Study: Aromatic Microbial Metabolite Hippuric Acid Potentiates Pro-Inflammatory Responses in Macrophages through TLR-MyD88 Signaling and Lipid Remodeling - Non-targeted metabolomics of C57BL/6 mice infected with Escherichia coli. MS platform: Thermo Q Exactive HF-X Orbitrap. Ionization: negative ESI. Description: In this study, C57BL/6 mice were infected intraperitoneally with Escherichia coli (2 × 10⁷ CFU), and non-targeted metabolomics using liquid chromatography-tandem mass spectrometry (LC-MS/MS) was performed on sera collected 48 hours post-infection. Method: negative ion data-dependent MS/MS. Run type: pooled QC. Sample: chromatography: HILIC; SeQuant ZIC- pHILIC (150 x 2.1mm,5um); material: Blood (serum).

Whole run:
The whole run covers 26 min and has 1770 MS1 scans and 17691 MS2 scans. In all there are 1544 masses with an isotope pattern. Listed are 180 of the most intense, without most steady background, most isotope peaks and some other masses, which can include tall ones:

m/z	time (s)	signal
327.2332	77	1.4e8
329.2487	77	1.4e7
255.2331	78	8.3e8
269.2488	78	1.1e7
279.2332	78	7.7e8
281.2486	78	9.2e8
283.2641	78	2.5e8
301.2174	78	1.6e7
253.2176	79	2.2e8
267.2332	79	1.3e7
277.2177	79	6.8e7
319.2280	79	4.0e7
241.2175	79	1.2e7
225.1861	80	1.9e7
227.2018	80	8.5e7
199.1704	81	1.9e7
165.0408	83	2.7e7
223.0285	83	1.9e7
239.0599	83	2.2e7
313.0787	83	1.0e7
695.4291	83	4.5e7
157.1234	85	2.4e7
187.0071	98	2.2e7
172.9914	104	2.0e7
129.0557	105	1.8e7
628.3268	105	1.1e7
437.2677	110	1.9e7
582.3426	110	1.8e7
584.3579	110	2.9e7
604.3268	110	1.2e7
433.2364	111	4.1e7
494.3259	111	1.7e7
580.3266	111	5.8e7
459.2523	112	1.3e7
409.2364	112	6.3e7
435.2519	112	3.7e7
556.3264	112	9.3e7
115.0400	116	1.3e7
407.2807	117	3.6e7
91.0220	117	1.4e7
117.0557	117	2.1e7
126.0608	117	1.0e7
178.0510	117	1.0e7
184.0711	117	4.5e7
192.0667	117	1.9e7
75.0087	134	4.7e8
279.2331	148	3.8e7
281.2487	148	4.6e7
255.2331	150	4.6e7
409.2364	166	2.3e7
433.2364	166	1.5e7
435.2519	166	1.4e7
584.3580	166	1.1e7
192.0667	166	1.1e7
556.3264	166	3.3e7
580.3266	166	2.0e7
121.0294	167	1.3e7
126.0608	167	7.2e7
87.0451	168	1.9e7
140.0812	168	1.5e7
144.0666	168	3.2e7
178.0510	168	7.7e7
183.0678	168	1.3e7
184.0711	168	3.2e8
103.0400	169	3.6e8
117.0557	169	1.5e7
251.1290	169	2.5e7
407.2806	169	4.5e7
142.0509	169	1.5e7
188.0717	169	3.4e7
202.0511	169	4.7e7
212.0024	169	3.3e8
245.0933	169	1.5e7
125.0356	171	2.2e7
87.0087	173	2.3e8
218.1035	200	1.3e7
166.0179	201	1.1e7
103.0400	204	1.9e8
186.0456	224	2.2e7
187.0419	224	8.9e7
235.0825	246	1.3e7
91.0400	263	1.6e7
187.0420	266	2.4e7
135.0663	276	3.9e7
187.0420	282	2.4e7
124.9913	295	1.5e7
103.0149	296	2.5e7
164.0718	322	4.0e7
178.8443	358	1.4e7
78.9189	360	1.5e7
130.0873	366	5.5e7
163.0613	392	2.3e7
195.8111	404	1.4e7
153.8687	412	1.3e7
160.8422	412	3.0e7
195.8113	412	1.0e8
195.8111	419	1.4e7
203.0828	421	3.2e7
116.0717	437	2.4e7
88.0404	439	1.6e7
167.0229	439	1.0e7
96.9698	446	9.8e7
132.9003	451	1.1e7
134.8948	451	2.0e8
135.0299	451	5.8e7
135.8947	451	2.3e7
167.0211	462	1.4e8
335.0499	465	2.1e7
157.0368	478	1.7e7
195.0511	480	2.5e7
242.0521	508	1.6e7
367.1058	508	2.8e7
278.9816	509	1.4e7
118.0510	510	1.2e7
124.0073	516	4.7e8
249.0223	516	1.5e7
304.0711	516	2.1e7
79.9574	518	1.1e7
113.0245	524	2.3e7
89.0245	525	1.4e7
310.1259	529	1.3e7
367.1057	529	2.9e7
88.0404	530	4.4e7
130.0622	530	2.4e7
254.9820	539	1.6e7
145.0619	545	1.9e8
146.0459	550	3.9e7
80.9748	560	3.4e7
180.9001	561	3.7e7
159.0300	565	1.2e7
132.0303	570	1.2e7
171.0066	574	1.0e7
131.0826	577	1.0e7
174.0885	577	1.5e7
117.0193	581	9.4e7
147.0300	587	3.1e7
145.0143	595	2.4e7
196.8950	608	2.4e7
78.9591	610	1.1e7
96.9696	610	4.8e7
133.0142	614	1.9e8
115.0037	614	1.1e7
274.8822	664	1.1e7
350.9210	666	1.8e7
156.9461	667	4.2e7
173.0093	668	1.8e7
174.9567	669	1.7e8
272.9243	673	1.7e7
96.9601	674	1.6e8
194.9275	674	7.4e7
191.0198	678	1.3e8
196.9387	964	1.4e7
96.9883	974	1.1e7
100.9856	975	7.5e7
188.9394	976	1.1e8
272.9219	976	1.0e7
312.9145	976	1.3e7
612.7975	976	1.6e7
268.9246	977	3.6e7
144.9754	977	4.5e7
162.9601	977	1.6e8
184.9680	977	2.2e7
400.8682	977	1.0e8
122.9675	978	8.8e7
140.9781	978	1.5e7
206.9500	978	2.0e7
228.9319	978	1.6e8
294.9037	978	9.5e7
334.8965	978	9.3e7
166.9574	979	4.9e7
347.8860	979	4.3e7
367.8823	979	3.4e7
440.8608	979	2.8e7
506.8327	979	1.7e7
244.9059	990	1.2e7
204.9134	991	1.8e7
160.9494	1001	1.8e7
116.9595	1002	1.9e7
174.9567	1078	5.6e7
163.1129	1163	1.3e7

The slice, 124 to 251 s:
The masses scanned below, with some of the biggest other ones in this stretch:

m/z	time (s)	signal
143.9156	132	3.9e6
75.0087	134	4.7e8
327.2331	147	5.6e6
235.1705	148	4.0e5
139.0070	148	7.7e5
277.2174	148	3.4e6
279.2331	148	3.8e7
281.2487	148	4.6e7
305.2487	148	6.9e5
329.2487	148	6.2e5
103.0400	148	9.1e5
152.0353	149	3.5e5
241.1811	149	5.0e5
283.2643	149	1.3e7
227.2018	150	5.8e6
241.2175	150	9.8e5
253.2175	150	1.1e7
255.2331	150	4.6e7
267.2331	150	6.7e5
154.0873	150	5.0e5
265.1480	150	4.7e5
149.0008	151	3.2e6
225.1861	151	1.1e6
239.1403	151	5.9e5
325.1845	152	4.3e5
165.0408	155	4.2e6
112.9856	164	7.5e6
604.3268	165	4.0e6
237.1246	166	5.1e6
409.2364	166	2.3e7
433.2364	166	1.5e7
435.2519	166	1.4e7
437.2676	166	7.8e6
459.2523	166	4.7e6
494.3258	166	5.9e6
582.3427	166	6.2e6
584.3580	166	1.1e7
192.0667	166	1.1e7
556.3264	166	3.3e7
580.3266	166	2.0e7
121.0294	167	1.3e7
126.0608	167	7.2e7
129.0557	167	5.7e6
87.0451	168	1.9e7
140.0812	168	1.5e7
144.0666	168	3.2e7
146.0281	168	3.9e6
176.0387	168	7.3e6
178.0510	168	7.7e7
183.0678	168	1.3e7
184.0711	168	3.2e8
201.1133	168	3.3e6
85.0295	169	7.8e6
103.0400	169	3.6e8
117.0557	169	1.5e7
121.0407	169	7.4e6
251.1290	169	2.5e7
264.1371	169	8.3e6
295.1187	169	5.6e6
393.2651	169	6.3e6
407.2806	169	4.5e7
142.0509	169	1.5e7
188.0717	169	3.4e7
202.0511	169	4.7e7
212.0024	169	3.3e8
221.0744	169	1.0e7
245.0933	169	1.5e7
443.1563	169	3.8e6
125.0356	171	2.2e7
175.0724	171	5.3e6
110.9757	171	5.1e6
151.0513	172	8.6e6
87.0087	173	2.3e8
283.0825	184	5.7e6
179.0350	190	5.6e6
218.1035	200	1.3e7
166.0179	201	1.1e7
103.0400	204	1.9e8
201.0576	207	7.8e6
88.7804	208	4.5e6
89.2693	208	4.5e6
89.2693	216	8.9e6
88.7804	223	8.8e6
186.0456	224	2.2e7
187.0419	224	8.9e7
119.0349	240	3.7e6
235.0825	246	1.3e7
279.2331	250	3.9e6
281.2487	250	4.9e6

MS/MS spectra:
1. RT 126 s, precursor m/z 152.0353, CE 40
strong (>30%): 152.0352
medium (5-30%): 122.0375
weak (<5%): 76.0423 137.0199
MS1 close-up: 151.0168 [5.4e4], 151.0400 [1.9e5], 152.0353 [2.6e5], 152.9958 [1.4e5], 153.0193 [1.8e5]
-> C7H6NO3-; most likely C7H7NO3 as [M-H]-. No structure assigned.

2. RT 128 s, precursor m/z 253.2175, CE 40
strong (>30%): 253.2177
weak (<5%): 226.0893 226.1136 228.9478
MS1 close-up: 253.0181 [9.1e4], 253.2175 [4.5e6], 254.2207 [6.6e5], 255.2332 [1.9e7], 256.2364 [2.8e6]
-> Tentative composition C16H29O2-.

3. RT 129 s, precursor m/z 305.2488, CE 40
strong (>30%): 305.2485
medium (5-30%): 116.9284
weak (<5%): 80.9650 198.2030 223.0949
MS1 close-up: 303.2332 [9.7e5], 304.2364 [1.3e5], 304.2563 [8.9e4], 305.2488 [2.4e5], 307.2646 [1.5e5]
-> Tentative composition C20H33O2-.

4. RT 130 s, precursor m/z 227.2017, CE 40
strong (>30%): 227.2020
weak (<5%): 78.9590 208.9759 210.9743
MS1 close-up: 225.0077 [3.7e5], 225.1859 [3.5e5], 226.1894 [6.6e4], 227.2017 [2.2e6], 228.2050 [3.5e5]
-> Tentative composition C14H27O2-.

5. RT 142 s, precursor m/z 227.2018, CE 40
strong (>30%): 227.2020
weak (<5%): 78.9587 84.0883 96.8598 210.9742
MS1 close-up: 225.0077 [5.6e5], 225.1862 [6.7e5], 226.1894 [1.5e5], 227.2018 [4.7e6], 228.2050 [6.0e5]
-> Tentative composition C14H27O2-.

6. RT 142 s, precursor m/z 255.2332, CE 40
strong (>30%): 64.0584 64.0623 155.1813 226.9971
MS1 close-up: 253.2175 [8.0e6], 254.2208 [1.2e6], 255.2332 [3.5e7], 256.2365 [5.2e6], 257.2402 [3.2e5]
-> The ion is C16H31O2-. Possibly formed in the source. Some main peaks are unassigned, so the spectrum may be mixed.

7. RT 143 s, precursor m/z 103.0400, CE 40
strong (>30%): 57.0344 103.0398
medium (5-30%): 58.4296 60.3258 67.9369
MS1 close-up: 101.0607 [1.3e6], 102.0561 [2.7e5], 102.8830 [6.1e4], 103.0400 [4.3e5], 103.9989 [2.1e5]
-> The ion is C4H7O3-. A better scan would help confirm this.
Peak assignments: 103.0398 C4H7O3- precursor | 57.0344 C3H5O- (CH2O2 lost)

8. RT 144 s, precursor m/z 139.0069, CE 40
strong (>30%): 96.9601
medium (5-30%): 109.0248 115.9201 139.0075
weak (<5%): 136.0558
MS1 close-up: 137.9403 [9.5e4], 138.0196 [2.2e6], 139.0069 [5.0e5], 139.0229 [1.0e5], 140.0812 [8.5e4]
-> Tentative composition C3H7O4S-.
Peak assignments: 139.0075 C3H7O4S- precursor | 96.9601 HO4S- (C3H6 lost)

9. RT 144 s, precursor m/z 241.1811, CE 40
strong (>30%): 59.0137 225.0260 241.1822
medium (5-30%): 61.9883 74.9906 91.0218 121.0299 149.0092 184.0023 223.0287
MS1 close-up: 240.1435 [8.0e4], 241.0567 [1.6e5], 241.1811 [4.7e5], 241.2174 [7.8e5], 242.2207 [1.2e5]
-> Tentative composition C14H25O3-. The spectrum may be mixed.

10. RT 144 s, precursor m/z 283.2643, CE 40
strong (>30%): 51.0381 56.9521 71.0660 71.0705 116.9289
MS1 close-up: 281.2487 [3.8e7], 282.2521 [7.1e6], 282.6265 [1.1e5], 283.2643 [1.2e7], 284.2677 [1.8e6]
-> Tentative composition C18H35O2-. Some main peaks are unassigned, so the spectrum may be mixed.

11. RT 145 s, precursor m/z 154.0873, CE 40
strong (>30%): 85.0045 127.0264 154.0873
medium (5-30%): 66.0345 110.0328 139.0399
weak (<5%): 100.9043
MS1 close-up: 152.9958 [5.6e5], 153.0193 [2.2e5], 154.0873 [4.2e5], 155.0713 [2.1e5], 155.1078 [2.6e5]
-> The ion is C8H12NO2-. This ion alone may not settle the call.

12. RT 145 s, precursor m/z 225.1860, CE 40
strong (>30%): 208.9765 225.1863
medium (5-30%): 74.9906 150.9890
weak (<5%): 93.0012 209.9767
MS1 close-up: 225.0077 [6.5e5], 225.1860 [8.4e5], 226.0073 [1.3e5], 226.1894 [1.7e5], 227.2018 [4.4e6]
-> The ion is C14H25O2-.

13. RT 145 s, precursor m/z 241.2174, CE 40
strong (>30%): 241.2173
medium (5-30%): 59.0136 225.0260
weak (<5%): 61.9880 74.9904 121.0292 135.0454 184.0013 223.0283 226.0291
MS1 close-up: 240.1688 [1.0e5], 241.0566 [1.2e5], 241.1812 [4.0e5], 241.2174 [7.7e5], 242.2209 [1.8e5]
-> The ion is C15H29O2-. Possibly formed in the source.

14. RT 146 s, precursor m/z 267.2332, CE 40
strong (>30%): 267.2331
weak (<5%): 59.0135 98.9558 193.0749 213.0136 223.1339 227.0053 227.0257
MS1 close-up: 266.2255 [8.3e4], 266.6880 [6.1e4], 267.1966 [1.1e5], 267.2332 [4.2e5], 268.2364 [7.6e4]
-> Tentative composition C17H31O2-.

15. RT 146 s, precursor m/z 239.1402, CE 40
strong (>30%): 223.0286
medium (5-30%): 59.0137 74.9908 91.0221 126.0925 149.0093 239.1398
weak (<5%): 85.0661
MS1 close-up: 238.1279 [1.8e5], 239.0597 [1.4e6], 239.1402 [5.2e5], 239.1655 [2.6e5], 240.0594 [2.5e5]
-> No formula scored well. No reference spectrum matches. The spectrum may be mixed.

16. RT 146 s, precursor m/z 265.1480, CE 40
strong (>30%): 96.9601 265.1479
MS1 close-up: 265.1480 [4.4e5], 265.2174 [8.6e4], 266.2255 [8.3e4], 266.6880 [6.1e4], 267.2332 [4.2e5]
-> Likely Dodecyl sulfate, CCCCCCCCCCCCOS(=O)(=O)O or a close isomer (C12H26O4S, [M-H]-). Class: Organic sulfuric acids and derivatives.
Peak assignments: 265.1479 C12H25O4S- precursor | 96.9601 HO4S-
Ranked candidates for C12H26O4S [M-H]-: Dodecyl sulfate, CCCCCCCCCCCCOS(=O)(=O)O: 46% | other: 54%

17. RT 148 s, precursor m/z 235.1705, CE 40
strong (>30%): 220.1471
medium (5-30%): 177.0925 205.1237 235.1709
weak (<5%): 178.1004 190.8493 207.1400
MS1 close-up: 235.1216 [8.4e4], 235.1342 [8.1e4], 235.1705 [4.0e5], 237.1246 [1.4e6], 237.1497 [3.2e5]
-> C15H23O2-; most likely C15H24O2 as [M-H]-. No structure assigned. Class: Phenols.
Peak assignments: 235.1709 C15H23O2- precursor | 220.1471 C14H20O2-• | 205.1237 C13H17O2- (C2H6 lost) | 177.0925 C11H13O2- (C4H10 lost)
Ranked candidates for C15H24O2 [M-H]-: 2,6-di-tert-butyl-4-methoxyphenol, COc1cc(C(C)(C)C)c(O)c(C(C)(C)C)c1: 31% | 2,5-Di-tert-butyl-4-methoxyphenol, COc1cc(C(C)(C)C)c(O)cc1C(C)(C)C: 16% | other: 53%

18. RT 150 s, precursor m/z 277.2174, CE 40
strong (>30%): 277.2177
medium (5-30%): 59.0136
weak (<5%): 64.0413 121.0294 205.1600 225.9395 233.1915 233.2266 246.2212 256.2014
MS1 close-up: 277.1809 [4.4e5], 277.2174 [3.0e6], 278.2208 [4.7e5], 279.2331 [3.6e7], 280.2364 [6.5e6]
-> C18H29O2-; most likely C18H30O2 as [M-H]-. No structure assigned. Class: Fatty Acyls.
Peak assignments: 277.2177 C18H29O2- precursor | 233.2266 C17H29- (CO2 lost) | 233.1915 C16H25O- (C2H4O lost) | 205.1600 C14H21O- (C4H8O lost) | 121.0294 C7H5O2- | 59.0136 C2H3O2-

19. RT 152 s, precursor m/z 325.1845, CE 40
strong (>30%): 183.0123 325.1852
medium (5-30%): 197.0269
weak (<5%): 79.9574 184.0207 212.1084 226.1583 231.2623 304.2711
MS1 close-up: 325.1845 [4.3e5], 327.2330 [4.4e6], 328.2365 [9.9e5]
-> Tentatively 4-dodecan-6-ylbenzenesulfonic acid, CCCCCCC(CCCCC)c1ccc(S(=O)(=O)O)cc1 or a related isomer (C18H30O3S, [M-H]-). Class: Benzene and substituted derivatives.
Peak assignments: 325.1852 C18H29O3S- precursor | 197.0269 C9H9O3S- | 183.0123 C8H7O3S-

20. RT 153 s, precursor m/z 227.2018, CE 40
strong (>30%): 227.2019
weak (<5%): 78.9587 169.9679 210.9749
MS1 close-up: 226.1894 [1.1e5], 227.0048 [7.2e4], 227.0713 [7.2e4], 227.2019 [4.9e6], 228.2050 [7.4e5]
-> The ion is C14H27O2-.

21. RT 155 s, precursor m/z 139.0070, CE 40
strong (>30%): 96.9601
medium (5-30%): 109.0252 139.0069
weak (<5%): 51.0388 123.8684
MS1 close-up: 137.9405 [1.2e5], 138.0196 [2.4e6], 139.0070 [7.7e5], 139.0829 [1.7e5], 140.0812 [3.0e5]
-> The ion is C3H7O4S-.
Peak assignments: 139.0069 C3H7O4S- precursor | 96.9601 HO4S- (C3H6 lost)

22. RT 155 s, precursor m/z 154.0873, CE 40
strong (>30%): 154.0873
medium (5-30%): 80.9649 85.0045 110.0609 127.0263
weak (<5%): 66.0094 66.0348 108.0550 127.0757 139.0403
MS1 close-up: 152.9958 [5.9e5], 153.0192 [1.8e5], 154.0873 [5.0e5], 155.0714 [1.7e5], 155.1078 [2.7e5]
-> The ion is C8H12NO2-. This ion alone may not settle the call.

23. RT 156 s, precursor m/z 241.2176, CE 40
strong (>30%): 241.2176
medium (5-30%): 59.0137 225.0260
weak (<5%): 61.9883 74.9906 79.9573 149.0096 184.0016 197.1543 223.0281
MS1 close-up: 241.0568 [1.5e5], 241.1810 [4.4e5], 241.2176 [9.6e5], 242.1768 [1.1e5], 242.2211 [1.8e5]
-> The ion is C15H29O2-. Possibly formed in the source.

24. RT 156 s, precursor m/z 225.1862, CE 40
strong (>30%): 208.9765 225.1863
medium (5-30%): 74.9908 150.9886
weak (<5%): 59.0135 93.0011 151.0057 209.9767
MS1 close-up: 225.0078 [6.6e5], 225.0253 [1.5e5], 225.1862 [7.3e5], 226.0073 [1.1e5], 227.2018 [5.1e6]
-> The ion is C14H25O2-. The spectrum may be mixed.

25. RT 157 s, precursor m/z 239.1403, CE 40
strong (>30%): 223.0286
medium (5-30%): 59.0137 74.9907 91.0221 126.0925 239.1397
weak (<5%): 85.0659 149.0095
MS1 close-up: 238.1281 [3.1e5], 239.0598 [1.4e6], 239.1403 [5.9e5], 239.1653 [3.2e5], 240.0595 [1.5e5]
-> No formula scored well. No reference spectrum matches. The spectrum may be mixed.

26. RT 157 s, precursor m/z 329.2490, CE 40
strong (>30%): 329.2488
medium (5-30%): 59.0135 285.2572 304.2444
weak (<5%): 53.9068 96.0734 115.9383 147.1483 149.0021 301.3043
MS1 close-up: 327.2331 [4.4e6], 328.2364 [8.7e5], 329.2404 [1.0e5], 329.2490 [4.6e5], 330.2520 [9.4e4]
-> Tentative composition C22H33O2-.

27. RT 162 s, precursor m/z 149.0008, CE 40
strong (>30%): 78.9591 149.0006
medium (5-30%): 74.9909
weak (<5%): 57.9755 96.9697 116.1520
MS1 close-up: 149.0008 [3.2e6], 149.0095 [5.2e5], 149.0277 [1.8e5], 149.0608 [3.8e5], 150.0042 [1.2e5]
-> Candidate ion formulas, none certain: C4H6O4P- 0.26. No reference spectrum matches.

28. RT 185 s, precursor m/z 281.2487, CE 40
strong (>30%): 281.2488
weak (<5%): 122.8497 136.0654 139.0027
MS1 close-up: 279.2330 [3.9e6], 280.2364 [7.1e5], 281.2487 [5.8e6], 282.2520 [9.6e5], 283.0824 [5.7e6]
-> The ion is C18H33O2-.

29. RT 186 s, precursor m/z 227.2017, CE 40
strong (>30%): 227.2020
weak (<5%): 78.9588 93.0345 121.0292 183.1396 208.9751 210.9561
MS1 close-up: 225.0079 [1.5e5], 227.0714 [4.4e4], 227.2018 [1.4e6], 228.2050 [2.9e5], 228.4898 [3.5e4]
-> C14H27O2-; most likely C14H28O2 as [M-H]-. No structure assigned.

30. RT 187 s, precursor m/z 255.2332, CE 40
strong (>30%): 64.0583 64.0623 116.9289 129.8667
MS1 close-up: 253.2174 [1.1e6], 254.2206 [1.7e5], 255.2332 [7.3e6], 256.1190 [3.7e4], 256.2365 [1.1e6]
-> Tentative composition C16H31O2-. Possibly formed in the source. Some main peaks are unassigned, so the spectrum may be mixed.

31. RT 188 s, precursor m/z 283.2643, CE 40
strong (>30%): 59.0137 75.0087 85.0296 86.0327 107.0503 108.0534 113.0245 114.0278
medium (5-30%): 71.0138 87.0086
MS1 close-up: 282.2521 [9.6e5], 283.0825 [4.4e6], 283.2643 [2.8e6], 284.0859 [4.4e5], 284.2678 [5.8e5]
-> Tentative composition C18H35O2-. A better scan would help confirm this. Some main peaks are unassigned, so the spectrum may be mixed. The spectrum may be mixed.

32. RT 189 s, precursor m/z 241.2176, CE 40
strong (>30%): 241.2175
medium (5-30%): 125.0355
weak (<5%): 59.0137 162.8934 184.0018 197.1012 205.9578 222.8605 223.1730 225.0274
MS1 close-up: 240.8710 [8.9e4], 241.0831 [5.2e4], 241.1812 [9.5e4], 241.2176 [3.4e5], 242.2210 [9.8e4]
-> The ion is C15H29O2-. A better scan would help confirm this.

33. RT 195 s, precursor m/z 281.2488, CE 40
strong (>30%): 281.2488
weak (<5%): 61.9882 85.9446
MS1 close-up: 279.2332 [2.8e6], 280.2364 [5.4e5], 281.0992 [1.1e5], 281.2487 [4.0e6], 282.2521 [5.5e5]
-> The ion is C18H33O2-. A better scan would help confirm this.

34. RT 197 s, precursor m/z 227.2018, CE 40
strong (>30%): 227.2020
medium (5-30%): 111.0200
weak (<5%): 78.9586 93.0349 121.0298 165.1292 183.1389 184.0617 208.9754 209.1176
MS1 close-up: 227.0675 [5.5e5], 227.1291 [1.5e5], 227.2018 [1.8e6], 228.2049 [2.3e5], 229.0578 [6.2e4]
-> Tentative composition C14H27O2-.

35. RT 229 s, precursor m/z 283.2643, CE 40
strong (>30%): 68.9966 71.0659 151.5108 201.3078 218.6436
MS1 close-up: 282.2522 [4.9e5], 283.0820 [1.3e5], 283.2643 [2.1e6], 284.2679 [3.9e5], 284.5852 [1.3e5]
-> Tentative composition C18H35O2-. A better scan would help confirm this. Some main peaks are unassigned, so the spectrum may be mixed.

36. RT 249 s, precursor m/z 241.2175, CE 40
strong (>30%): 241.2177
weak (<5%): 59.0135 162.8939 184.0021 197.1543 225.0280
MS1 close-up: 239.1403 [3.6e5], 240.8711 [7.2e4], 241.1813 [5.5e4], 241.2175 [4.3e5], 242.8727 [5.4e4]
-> C15H29O2-; most likely C15H30O2 as [M-H]-. No structure assigned.

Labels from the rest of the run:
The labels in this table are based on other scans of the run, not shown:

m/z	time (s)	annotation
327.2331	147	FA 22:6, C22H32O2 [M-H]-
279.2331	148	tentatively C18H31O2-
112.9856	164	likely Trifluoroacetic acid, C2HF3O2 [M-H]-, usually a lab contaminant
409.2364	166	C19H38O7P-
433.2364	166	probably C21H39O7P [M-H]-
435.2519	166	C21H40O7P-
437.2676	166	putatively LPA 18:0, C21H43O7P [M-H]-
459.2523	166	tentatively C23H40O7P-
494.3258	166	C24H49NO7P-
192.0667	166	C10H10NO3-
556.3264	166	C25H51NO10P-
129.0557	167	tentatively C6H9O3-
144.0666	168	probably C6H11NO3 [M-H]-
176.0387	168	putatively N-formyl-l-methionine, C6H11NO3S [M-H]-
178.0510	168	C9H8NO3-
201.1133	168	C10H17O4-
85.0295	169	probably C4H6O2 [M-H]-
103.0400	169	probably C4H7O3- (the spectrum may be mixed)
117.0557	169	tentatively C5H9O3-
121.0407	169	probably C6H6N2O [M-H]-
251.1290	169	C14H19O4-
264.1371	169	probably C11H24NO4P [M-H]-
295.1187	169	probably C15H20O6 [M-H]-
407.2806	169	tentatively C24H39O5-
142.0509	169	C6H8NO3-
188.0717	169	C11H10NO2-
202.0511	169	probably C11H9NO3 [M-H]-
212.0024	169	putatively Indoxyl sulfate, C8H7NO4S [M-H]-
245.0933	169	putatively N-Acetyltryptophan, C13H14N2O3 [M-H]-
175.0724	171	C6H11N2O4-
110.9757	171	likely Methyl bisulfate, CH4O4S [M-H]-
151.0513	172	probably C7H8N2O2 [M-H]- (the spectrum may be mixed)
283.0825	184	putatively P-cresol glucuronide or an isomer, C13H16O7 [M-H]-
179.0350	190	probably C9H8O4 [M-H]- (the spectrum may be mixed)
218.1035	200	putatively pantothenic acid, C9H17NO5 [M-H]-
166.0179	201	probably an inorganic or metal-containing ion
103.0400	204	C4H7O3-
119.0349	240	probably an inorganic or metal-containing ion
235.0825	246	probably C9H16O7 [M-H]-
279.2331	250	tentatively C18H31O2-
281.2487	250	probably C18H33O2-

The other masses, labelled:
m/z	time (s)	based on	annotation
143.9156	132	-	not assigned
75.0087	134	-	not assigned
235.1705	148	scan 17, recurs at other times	probably C15H24O2 [M-H]- (perhaps background, or a peak's tail)
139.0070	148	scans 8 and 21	tentatively C3H7O4S-
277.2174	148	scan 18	probably C18H30O2 [M-H]-
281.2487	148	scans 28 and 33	probably C18H33O2-
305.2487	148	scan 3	tentatively C20H33O2-
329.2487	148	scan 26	tentatively C22H33O2-
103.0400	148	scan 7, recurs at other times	probably C4H7O3- (perhaps background, or a peak's tail)
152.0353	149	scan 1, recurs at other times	probably C7H7NO3 [M-H]- (perhaps background, or a peak's tail)
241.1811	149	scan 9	tentatively C14H25O3- (the spectrum may be mixed)
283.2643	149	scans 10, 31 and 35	tentatively C18H35O2- (the spectrum may be mixed)
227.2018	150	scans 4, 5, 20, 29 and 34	probably C14H28O2 [M-H]-
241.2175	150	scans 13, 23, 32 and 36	probably C15H30O2 [M-H]-
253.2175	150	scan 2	tentatively C16H29O2-
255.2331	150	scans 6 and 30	probably C16H31O2- (the spectrum may be mixed)
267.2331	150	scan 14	tentatively C17H31O2-
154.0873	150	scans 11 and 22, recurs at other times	probably C8H12NO2- (perhaps background, or a peak's tail)
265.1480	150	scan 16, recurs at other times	likely Dodecyl sulfate or an isomer, C12H26O4S [M-H]-, usually a lab contaminant (perhaps background, or a peak's tail)
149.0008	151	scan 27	not assigned
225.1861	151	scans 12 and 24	probably C14H25O2-
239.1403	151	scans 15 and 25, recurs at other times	not assigned (perhaps background, or a peak's tail)
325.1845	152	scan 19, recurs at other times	tentatively 4-dodecan-6-ylbenzenesulfonic acid or an isomer, C18H30O3S [M-H]-, usually a lab contaminant (perhaps background, or a peak's tail)
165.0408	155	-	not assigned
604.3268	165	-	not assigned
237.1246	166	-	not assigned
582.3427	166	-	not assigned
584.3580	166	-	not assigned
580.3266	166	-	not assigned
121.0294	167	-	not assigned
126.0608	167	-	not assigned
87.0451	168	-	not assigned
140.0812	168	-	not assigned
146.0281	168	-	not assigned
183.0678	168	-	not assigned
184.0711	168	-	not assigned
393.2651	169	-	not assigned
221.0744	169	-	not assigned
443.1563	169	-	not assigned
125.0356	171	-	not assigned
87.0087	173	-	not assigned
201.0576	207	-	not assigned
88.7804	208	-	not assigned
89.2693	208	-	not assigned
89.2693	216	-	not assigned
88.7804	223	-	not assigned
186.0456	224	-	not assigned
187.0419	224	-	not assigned